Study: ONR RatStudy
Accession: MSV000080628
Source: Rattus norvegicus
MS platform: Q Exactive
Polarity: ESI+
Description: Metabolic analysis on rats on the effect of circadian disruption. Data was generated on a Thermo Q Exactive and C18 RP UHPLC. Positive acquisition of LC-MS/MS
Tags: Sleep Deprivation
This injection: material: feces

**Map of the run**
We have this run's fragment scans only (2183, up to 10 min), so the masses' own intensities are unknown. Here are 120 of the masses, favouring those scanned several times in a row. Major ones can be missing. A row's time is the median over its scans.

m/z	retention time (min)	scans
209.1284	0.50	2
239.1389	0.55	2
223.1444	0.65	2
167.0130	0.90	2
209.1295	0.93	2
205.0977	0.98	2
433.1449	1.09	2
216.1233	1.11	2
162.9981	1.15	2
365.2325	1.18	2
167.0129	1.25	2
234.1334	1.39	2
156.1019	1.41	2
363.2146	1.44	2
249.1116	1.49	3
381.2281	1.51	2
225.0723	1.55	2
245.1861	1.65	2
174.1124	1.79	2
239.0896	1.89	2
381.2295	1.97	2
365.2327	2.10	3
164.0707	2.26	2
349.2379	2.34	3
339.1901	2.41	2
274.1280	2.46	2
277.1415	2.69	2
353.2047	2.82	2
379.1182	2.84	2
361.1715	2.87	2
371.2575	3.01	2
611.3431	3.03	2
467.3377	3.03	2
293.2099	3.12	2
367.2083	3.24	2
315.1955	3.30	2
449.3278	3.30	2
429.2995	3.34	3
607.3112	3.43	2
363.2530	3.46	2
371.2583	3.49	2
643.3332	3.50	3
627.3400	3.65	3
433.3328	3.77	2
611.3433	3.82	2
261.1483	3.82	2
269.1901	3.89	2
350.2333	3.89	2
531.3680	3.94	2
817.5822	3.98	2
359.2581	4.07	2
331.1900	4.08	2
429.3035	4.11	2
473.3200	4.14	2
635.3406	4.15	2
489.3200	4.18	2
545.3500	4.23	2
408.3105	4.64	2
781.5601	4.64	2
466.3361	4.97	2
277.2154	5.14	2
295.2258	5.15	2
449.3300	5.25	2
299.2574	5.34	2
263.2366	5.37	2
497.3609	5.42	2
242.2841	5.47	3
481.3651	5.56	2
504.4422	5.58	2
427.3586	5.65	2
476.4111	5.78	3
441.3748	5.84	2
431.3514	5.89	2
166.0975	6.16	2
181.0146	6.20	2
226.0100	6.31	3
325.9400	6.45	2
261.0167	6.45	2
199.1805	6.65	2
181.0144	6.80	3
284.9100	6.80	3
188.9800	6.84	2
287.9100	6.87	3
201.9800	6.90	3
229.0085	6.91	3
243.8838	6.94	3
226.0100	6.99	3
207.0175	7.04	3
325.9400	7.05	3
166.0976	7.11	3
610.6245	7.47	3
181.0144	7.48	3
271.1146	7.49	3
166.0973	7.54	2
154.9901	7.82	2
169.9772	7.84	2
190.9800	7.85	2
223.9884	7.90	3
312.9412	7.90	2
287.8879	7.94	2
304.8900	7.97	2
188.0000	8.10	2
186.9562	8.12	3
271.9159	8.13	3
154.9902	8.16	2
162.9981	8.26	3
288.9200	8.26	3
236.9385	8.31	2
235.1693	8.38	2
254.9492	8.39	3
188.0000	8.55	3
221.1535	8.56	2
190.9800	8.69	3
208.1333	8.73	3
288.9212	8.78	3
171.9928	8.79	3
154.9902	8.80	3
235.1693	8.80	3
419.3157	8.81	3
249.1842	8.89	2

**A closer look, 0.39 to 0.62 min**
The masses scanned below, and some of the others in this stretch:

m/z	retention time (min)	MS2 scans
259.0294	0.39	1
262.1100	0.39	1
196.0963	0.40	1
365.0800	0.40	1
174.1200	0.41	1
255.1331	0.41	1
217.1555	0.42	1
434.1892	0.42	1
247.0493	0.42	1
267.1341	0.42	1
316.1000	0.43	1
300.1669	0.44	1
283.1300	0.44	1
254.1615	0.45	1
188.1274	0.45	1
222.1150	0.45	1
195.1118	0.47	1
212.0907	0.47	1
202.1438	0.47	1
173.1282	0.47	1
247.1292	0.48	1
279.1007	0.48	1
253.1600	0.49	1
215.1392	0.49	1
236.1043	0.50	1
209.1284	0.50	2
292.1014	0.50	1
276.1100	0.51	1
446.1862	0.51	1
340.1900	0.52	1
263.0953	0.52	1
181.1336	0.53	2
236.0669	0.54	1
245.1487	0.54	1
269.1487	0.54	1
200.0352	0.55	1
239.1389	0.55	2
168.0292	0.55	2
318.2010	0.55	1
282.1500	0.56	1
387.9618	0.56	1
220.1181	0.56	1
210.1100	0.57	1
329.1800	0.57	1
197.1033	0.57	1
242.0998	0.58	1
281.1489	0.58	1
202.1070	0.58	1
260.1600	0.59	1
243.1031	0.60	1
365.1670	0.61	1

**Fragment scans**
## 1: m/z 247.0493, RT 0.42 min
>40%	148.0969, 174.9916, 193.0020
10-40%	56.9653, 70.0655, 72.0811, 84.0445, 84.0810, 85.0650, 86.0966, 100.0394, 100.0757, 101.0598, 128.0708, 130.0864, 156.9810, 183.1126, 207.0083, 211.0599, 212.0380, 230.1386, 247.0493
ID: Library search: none. Formula: undetermined. Fragments with one fitting formula: 100.0394 C4H6NO2+, 84.0810 C5H10N+, 84.0445 C4H6NO+, 72.0811 C4H10N+, 70.0655 C4H8N+.

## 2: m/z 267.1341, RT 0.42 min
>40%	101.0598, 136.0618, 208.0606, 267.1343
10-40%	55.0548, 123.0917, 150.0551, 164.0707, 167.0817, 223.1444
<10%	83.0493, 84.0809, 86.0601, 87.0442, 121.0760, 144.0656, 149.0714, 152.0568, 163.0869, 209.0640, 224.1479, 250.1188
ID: Tentative composition C13H19N2O4+. This ion alone may not settle the call. (p = 0.74).
Assigned peaks: m/z 55.0548 C4H7+; m/z 83.0493 C5H7O+; m/z 84.0809 C5H10N+; m/z 86.0601 C4H8NO+; m/z 87.0442 C4H7O2+; m/z 101.0598 C5H9O2+; m/z 121.0760 C7H9N2+; m/z 123.0917 C7H11N2+; m/z 144.0656 C6H10NO3+; m/z 149.0714 C8H9N2O+; m/z 150.0551 C8H8NO2+; m/z 163.0869 C9H11N2O+; m/z 164.0707 C9H10NO2+; m/z 167.0817 C8H11N2O2+; m/z 208.0606 C10H10NO4+ loss of C3H9N; m/z 223.1444 C12H19N2O2+ loss of CO2; m/z 267.1343 C13H19N2O4+ precursor

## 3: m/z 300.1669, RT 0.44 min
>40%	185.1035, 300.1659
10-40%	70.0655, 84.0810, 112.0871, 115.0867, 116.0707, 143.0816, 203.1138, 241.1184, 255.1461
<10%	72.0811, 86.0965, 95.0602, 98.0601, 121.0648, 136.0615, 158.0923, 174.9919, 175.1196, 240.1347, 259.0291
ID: C12H22N5O4+; most likely C12H21N5O4 as [M+H]+. No structure assigned. (p = 0.96).
Possible structures for C12H21N5O4 [M+H]+ (probability): 0.15 N=C(N)NCCCC(NC=O)C(=O)N1CCCC1C(=O)O (in silico); 0.85 something else
Assigned peaks: m/z 70.0655 C4H8N+; m/z 72.0811 C4H10N+; m/z 84.0810 C5H10N+; m/z 86.0965 C5H12N+; m/z 95.0602 C5H7N2+; m/z 98.0601 C5H8NO+; m/z 112.0871 C5H10N3+; m/z 115.0867 C5H11N2O+; m/z 116.0707 C5H10NO2+; m/z 121.0648 C8H9O+; m/z 143.0816 C6H11N2O2+; m/z 158.0923 C6H12N3O2+; m/z 175.1196 C6H15N4O2+; m/z 185.1035 C7H13N4O2+; m/z 203.1138 C7H15N4O3+ loss of C5H7NO; m/z 240.1347 C11H18N3O3+ loss of CH4N2O; m/z 241.1184 C11H17N2O4+ loss of CH5N3; m/z 255.1461 C11H19N4O3+ loss of CH3NO; m/z 300.1659 C12H22N5O4+ precursor

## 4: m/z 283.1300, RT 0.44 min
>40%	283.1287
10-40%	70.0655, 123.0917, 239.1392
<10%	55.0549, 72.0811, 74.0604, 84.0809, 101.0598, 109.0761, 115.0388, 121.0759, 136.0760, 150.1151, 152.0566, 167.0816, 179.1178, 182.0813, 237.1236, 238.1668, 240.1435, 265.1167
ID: Tentative composition C13H19N2O5+. (p = 0.87). Class: Carboxylic acids and derivatives. A better scan would help confirm this.
Possible structures for C13H18N2O5 [M+H]+ (probability): 0.23 Thr-Tyr, CC(O)C(N)C(=O)NC(Cc1ccc(O)cc1)C(=O)O; 0.77 something else
Assigned peaks: m/z 55.0549 C4H7+; m/z 70.0655 C4H8N+; m/z 72.0811 C4H10N+; m/z 74.0604 C3H8NO+; m/z 84.0809 C5H10N+; m/z 101.0598 C5H9O2+; m/z 109.0761 C6H9N2+; m/z 115.0388 C5H7O3+; m/z 121.0759 C7H9N2+; m/z 123.0917 C7H11N2+; m/z 136.0760 C8H10NO+; m/z 150.1151 C9H14N2+•; m/z 167.0816 C8H11N2O2+; m/z 179.1178 C10H15N2O+; m/z 182.0813 C9H12NO3+; m/z 237.1236 C12H17N2O3+ loss of CH2O2; m/z 239.1392 C12H19N2O3+ loss of CO2; m/z 265.1167 C13H17N2O4+ loss of H2O; m/z 283.1287 C13H19N2O5+ precursor

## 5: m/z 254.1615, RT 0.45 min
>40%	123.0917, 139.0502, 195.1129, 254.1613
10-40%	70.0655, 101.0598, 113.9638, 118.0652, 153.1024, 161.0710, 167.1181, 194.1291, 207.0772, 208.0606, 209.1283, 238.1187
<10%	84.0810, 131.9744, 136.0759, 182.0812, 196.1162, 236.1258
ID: C11H20N5O2+; most likely C11H19N5O2 as [M+H]+. No structure assigned. (p = 0.74). Class: Carboxylic acids and derivatives.
Possible structures for C11H19N5O2 [M+H]+ (probability): 0.39 Verpacamide A, NC(N)=NCCCC1NC(=O)C2CCCN2C1=O; 0.61 something else
Assigned peaks: m/z 70.0655 C4H8N+; m/z 84.0810 C5H10N+; m/z 101.0598 C5H9O2+; m/z 118.0652 C8H8N+; m/z 123.0917 C7H11N2+; m/z 136.0759 C8H10NO+; m/z 139.0502 C6H7N2O2+; m/z 153.1024 C8H13N2O+; m/z 161.0710 C9H9N2O+; m/z 167.1181 C9H15N2O+ loss of C2H5N3O; m/z 194.1291 C10H16N3O+ loss of CH4N2O; m/z 195.1129 C10H15N2O2+ loss of CH5N3; m/z 254.1613 C11H20N5O2+ precursor

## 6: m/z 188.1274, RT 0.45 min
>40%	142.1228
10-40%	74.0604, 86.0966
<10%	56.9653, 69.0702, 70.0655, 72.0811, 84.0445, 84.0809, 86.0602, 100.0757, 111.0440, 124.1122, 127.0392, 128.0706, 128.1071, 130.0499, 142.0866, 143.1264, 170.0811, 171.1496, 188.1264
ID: C9H18NO3+; most likely C9H17NO3 as [M+H]+. No structure assigned. (p = 0.96). Class: Carboxylic acids and derivatives.
Possible structures for C9H17NO3 [M+H]+ (probability): 0.05 4-methyl-2-(propanoylamino)pentanoic acid, CCC(=O)NC(CC(C)C)C(=O)O; 0.05 4-methyl-2-(2-oxopropylamino)pentanoic acid, CC(=O)CNC(CC(C)C)C(=O)O; 0.04 3-methyl-2-(propanoylamino)pentanoic acid, CCC(=O)NC(C(=O)O)C(C)CC (in silico); 0.86 something else
Assigned peaks: m/z 69.0702 C5H9+; m/z 72.0811 C4H10N+; m/z 74.0604 C3H8NO+; m/z 84.0809 C5H10N+; m/z 86.0602 C4H8NO+; m/z 86.0966 C5H12N+; m/z 100.0757 C5H10NO+ loss of C4H8O2; m/z 128.0706 C6H10NO2+ loss of C3H8O; m/z 142.1228 C8H16NO+ loss of CH2O2; m/z 188.1264 C9H18NO3+ precursor

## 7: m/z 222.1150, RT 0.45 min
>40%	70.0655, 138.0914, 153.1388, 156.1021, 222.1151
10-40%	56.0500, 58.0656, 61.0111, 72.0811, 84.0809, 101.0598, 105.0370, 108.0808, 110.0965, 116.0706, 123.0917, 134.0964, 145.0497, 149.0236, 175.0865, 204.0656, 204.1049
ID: Tentative composition C9H20NO3S+. The call may need more than this one scan. (p = 0.82).
Assigned peaks: m/z 56.0500 C3H6N+; m/z 58.0656 C3H8N+; m/z 61.0111 C2H5S+; m/z 70.0655 C4H8N+; m/z 72.0811 C4H10N+; m/z 84.0809 C5H10N+; m/z 101.0598 C5H9O2+; m/z 105.0370 C4H9OS+; m/z 108.0808 C7H10N+; m/z 110.0965 C7H12N+; m/z 116.0706 C5H10NO2+; m/z 134.0964 C9H12N+; m/z 138.0914 C8H12NO+; m/z 156.1021 C8H14NO2+; m/z 204.1049 C9H18NO2S+ loss of H2O; m/z 222.1151 C9H20NO3S+ precursor

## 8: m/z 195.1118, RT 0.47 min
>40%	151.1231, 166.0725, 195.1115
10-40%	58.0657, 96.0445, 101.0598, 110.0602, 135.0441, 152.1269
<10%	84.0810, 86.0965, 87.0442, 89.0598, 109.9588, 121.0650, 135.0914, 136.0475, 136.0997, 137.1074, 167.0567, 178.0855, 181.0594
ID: C10H15N2O2+; most likely C10H14N2O2 as [M+H]+. No structure assigned. A better scan would help confirm this. (p = 0.76).
Assigned peaks: m/z 58.0657 C3H8N+; m/z 84.0810 C5H10N+; m/z 86.0965 C5H12N+; m/z 87.0442 C4H7O2+; m/z 96.0445 C5H6NO+ loss of C5H9NO; m/z 101.0598 C5H9O2+ loss of C5H6N2; m/z 110.0602 C6H8NO+ loss of C4H7NO; m/z 121.0650 C8H9O+ loss of C2H6N2O; m/z 135.0441 C8H7O2+ loss of C2H8N2; m/z 135.0914 C8H11N2+ loss of C2H4O2; m/z 137.1074 C8H13N2+ loss of C2H2O2; m/z 151.1231 C9H15N2+ loss of CO2; m/z 178.0855 C10H12NO2+ loss of NH3; m/z 195.1115 C10H15N2O2+ precursor

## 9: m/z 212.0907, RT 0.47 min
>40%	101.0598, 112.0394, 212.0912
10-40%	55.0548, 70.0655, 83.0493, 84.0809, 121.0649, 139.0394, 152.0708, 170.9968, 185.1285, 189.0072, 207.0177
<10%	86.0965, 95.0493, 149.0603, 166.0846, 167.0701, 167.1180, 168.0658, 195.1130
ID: Tentative composition C10H14NO4+. (p = 0.78).
Assigned peaks: m/z 55.0548 C4H7+; m/z 70.0655 C4H8N+; m/z 83.0493 C5H7O+; m/z 84.0809 C5H10N+; m/z 95.0493 C6H7O+; m/z 101.0598 C5H9O2+; m/z 112.0394 C5H6NO2+; m/z 121.0649 C8H9O+ loss of C2H5NO3; m/z 139.0394 C7H7O3+ loss of C3H7NO; m/z 149.0603 C9H9O2+ loss of CH5NO2; m/z 152.0708 C8H10NO2+ loss of C2H4O2; m/z 167.0701 C9H11O3+ loss of CH3NO; m/z 168.0658 C8H10NO3+ loss of C2H4O; m/z 212.0912 C10H14NO4+ precursor

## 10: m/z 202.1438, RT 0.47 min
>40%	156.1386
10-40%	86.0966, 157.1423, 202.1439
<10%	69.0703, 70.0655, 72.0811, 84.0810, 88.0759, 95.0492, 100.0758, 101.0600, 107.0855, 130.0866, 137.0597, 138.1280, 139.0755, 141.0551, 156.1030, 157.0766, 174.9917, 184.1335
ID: C10H20NO3+; most likely C10H19NO3 as [M+H]+. No structure assigned. (p = 0.94). Class: Carboxylic acids and derivatives.
Possible structures for C10H19NO3 [M+H]+ (probability): 0.08 CC(=O)C(C)NC(CC(C)C)C(=O)O (in silico); 0.07 CCC(C)C(NC(C)C(C)=O)C(=O)O (in silico); 0.85 something else
Assigned peaks: m/z 69.0703 C5H9+; m/z 70.0655 C4H8N+; m/z 72.0811 C4H10N+; m/z 84.0810 C5H10N+; m/z 86.0966 C5H12N+; m/z 88.0759 C4H10NO+; m/z 100.0758 C5H10NO+; m/z 138.1280 C9H16N+ loss of CH2O2 + H2O; m/z 156.1030 C8H14NO2+ loss of C2H6O; m/z 156.1386 C9H18NO+ loss of CH2O2; m/z 184.1335 C10H18NO2+ loss of H2O; m/z 202.1439 C10H20NO3+ precursor

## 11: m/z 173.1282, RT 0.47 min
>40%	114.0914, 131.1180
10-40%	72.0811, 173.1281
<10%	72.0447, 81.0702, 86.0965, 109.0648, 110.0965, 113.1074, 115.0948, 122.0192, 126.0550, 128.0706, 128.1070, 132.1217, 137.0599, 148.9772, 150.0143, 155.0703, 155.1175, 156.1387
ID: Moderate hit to N-(4-acetamidobutyl)acetamide, CC(=O)NCCCCNC(C)=O; C8H16N2O2 as [M+H]+. The formula is firmer than the structure. Compound class: Organic acids and derivatives / Carboxylic acids and derivatives.
Assigned peaks: m/z 72.0447 C3H6NO+; m/z 72.0811 C4H10N+; m/z 86.0965 C5H12N+ loss of C3H5NO2; m/z 113.1074 C6H13N2+ loss of C2H4O2; m/z 114.0914 C6H12NO+ loss of C2H5NO; m/z 128.1070 C7H14NO+ loss of CH3NO; m/z 131.1180 C6H15N2O+ loss of C2H2O; m/z 155.1175 C8H15N2O+ loss of H2O; m/z 173.1281 C8H17N2O2+ precursor

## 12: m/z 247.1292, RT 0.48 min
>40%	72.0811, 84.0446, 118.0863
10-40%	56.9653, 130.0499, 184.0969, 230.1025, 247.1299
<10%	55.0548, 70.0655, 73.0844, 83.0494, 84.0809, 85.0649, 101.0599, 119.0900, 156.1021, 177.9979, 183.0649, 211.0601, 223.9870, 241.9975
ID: [M+H]+ of C10H18N2O5; best candidate, uncertain: gamma-glutamylvaline, CC(C)C(NC(=O)CCC(N)C(=O)O)C(=O)O. (p = 0.68). Class: Carboxylic acids and derivatives.
Possible structures for C10H18N2O5 [M+H]+ (probability): 0.68 gamma-glutamylvaline, CC(C)C(NC(=O)CCC(N)C(=O)O)C(=O)O; 0.04 2-amino-5-[[(1S)-1-carboxybutyl]amino]-5-oxopentanoic acid, CCCC(NC(=O)CCC(N)C(=O)O)C(=O)O; 0.28 something else
Assigned peaks: m/z 70.0655 C4H8N+; m/z 72.0811 C4H10N+; m/z 83.0494 C5H7O+; m/z 84.0446 C4H6NO+; m/z 84.0809 C5H10N+; m/z 85.0649 C5H9O+; m/z 118.0863 C5H12NO2+; m/z 130.0499 C5H8NO3+; m/z 156.1021 C8H14NO2+ loss of C2H5NO3; m/z 184.0969 C9H14NO3+ loss of CH5NO2; m/z 230.1025 C10H16NO5+ loss of NH3; m/z 247.1299 C10H19N2O5+ precursor

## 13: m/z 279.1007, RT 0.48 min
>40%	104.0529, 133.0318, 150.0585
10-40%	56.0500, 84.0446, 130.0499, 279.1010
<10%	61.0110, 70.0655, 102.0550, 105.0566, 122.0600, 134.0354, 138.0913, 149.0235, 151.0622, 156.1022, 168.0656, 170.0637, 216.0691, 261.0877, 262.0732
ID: C10H18N2O5S, seen as [M+H]+. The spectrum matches gamma-Glutamylmethionine, CSCCC(NC(=O)CCC(N)C(=O)O)C(=O)O (MSI level 2). Compound class: Organic acids and derivatives / Carboxylic acids and derivatives.
Assigned peaks: m/z 56.0500 C3H6N+; m/z 61.0110 C2H5S+; m/z 84.0446 C4H6NO+; m/z 102.0550 C4H8NO2+; m/z 104.0529 C4H10NS+; m/z 122.0600 C7H8NO+; m/z 130.0499 C5H8NO3+; m/z 133.0318 C5H9O2S+; m/z 150.0585 C5H12NO2S+; m/z 168.0656 C8H10NO3+; m/z 170.0637 C8H12NOS+; m/z 216.0691 C9H14NO3S+ loss of CH5NO2; m/z 262.0732 C10H16NO5S+ loss of NH3; m/z 279.1010 C10H19N2O5S+ precursor

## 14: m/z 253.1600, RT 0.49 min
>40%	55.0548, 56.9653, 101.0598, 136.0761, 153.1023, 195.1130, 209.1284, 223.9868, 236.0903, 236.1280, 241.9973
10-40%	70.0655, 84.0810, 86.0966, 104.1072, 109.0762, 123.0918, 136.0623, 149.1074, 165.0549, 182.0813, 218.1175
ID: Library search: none. Formula: undetermined. Fragments with one fitting formula: 104.1072 C5H14NO+, 86.0966 C5H12N+, 55.0548 C4H7+.

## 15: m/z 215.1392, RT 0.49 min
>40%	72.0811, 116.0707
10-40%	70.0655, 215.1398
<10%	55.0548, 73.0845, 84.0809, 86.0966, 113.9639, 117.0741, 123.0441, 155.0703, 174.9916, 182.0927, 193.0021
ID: [M+H]+, C10H18N2O3, CC(C)C(N)C(=O)N1CCCC1C(=O)O, Valylproline [level 2]. Class: Organic acids and derivatives > Carboxylic acids and derivatives.
Assigned peaks: m/z 55.0548 C4H7+; m/z 70.0655 C4H8N+ pyrrolinium (proline/pyrrolidine immonium); m/z 72.0811 C4H10N+ valine immonium; m/z 84.0809 C5H10N+; m/z 86.0966 C5H12N+; m/z 116.0707 C5H10NO2+ loss of C5H9NO; m/z 215.1398 C10H19N2O3+ precursor

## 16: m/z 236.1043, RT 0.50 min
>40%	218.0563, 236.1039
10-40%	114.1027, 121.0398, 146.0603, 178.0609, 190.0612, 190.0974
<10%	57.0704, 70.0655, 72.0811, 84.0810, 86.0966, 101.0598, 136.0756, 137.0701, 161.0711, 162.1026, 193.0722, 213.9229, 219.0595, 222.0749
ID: Tentative composition C11H14N3O3+. A better scan would help confirm this. (p = 0.83).
Assigned peaks: m/z 57.0704 C4H9+; m/z 70.0655 C4H8N+; m/z 72.0811 C4H10N+; m/z 84.0810 C5H10N+; m/z 101.0598 C5H9O2+; m/z 121.0398 C6H5N2O+; m/z 136.0756 C8H10NO+; m/z 137.0701 C7H9N2O+ loss of C4H5NO2; m/z 146.0603 C9H8NO+ loss of C2H6N2O2; m/z 161.0711 C9H9N2O+ loss of C2H5NO2; m/z 162.1026 C9H12N3+ loss of C2H2O3; m/z 178.0609 C8H8N3O2+ loss of C3H6O; m/z 190.0612 C9H8N3O2+ loss of C2H6O; m/z 190.0974 C10H12N3O+ loss of CH2O2; m/z 236.1039 C11H14N3O3+ precursor

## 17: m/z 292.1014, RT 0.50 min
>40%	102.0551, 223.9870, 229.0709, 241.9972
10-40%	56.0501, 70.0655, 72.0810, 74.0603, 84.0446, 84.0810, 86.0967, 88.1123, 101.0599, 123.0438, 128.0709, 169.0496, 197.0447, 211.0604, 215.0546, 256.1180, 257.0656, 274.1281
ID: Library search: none. Formula: undetermined. Losses from the precursor: H2O + NH3 to 257.0656. Fragments with one fitting formula: 102.0551 C4H8NO2+, 88.1123 C5H14N+, 86.0967 C5H12N+, 84.0810 C5H10N+, 84.0446 C4H6NO+, 74.0603 C3H8NO+, 72.0810 C4H10N+, 70.0655 C4H8N+, 56.0501 C3H6N+.

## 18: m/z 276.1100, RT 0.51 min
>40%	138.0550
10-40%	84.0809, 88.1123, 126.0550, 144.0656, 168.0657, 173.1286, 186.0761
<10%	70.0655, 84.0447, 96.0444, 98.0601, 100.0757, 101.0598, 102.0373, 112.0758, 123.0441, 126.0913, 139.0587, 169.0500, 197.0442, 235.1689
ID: Likely N-Acetylmuramic Acid, CC(=O)NC1C(O)OC(CO)C(O)C1OC(C)C(=O)O (C11H19NO8, [M+H-H2O]+). (p = 0.72). Class: Organooxygen compounds.
Possible structures (probability): 0.72 N-Acetylmuramic Acid, CC(=O)NC1C(O)OC(CO)C(O)C1OC(C)C(=O)O as [M+H-H2O]+; 0.13 CC(O)=NC1C2OCC(O2)C(O)C1OC(C)C(=O)O as [M+H]+; 0.15 something else
Assigned peaks: m/z 70.0655 C4H8N+; m/z 84.0447 C4H6NO+; m/z 84.0809 C5H10N+; m/z 88.1123 C5H14N+; m/z 96.0444 C5H6NO+; m/z 98.0601 C5H8NO+; m/z 100.0757 C5H10NO+; m/z 101.0598 C5H9O2+; m/z 112.0758 C6H10NO+; m/z 123.0441 C7H7O2+; m/z 126.0550 C6H8NO2+; m/z 126.0913 C7H12NO+; m/z 138.0550 C7H8NO2+; m/z 144.0656 C6H10NO3+; m/z 168.0657 C8H10NO3+; m/z 169.0500 C8H9O4+; m/z 186.0761 C8H12NO4+ loss of C3H6O3; m/z 197.0442 C9H9O5+

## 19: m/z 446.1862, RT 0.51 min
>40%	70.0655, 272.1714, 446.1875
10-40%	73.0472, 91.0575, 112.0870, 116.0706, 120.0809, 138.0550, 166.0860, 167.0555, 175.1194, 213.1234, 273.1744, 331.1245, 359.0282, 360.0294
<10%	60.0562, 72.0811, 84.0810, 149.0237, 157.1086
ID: C17H28N5O9+; most likely C17H27N5O9 as [M+H]+. No structure assigned. (p = 0.89). Class: Carboxylic acids and derivatives.
Assigned peaks: m/z 70.0655 C4H8N+; m/z 72.0811 C4H10N+; m/z 84.0810 C5H10N+; m/z 112.0870 C5H10N3+; m/z 116.0706 C5H10NO2+; m/z 120.0809 C8H10N+; m/z 138.0550 C7H8NO2+; m/z 149.0237 C8H5O3+; m/z 157.1086 C6H13N4O+; m/z 166.0860 C9H12NO2+; m/z 175.1194 C6H15N4O2+; m/z 213.1234 C10H17N2O3+; m/z 272.1714 C11H22N5O3+; m/z 331.1245 C12H19N4O7+; m/z 446.1875 C17H28N5O9+ precursor

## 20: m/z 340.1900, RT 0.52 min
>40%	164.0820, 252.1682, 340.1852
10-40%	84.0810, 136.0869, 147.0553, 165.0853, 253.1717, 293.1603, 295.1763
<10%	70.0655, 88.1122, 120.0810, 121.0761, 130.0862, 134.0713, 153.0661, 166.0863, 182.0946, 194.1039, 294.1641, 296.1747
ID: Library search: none. Formula: undetermined. Fragments with one fitting formula: 121.0761 C7H9N2+, 120.0810 C8H10N+, 88.1122 C5H14N+, 84.0810 C5H10N+, 70.0655 C4H8N+.

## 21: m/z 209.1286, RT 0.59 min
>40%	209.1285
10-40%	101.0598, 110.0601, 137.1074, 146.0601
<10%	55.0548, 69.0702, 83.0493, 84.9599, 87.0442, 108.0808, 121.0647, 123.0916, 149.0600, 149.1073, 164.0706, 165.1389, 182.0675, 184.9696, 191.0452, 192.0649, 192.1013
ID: Tentative composition C11H17N2O2+. (p = 0.50).
Assigned peaks: m/z 55.0548 C4H7+; m/z 69.0702 C5H9+; m/z 83.0493 C5H7O+; m/z 87.0442 C4H7O2+; m/z 101.0598 C5H9O2+; m/z 108.0808 C7H10N+; m/z 110.0601 C6H8NO+ loss of C5H9NO; m/z 121.0647 C8H9O+ loss of C3H8N2O; m/z 123.0916 C7H11N2+ loss of C4H6O2; m/z 137.1074 C8H13N2+ loss of C3H4O2; m/z 146.0601 C9H8NO+; m/z 149.0600 C9H9O2+ loss of C2H8N2; m/z 149.1073 C9H13N2+ loss of C2H4O2; m/z 164.0706 C9H10NO2+ loss of C2H7N; m/z 165.1389 C10H17N2+ loss of CO2; m/z 192.1013 C11H14NO2+ loss of NH3; m/z 209.1285 C11H17N2O2+ precursor

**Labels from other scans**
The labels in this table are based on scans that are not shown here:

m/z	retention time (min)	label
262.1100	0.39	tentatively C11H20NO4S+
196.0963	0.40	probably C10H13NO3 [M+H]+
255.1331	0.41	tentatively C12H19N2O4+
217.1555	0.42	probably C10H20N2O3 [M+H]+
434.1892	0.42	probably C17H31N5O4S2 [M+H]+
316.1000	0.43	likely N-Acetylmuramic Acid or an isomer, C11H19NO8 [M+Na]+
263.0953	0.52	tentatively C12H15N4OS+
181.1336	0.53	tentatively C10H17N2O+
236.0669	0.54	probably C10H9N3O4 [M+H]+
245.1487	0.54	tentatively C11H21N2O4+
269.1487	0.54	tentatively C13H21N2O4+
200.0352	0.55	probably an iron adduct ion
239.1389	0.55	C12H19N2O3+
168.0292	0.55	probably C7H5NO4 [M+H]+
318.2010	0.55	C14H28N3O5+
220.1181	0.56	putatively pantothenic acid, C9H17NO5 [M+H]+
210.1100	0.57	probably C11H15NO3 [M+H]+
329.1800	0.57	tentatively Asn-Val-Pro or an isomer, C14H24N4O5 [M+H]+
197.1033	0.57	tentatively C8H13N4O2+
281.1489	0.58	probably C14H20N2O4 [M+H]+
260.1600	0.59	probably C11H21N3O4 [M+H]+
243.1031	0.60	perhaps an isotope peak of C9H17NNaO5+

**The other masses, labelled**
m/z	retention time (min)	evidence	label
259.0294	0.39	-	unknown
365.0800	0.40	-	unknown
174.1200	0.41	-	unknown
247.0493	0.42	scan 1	unknown
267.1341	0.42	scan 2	tentatively C13H19N2O4+
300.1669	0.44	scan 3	probably C12H21N5O4 [M+H]+
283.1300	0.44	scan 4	tentatively C13H19N2O5+
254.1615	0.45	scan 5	probably C11H19N5O2 [M+H]+
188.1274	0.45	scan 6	probably C9H17NO3 [M+H]+
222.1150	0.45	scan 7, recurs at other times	tentatively C9H20NO3S+ (perhaps background, or a peak's tail)
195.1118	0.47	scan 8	probably C10H14N2O2 [M+H]+
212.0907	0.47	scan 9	tentatively C10H14NO4+
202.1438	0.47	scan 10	probably C10H19NO3 [M+H]+
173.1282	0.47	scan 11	tentatively N-(4-acetamidobutyl)acetamide or an isomer, C8H16N2O2 [M+H]+
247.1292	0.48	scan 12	tentatively gamma-glutamylvaline, C10H18N2O5 [M+H]+
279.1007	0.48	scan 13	putatively gamma-Glutamylmethionine, C10H18N2O5S [M+H]+
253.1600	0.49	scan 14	unknown
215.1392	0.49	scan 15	putatively Valylproline, C10H18N2O3 [M+H]+
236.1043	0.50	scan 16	tentatively C11H14N3O3+
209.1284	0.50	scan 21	tentatively C11H17N2O2+
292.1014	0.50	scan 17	unknown
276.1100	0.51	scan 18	likely N-Acetylmuramic Acid, C11H19NO8 [M+H-H2O]+
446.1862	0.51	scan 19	probably C17H27N5O9 [M+H]+
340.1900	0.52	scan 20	unknown
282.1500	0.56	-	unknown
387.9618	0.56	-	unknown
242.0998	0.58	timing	probably [M+Na]+ of the molecule that gives 220.1181 (putatively pantothenic acid)
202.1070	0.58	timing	probably [M+H-H2O]+ of the molecule that gives 220.1181 (putatively pantothenic acid)
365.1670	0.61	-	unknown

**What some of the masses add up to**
- At 0.56 min, 3 masses probably come from one molecule, putatively pantothenic acid (C9H17NO5): 220.1181 [M+H]+, 242.0998 [M+Na]+ and 202.1070 [M+H-H2O]+.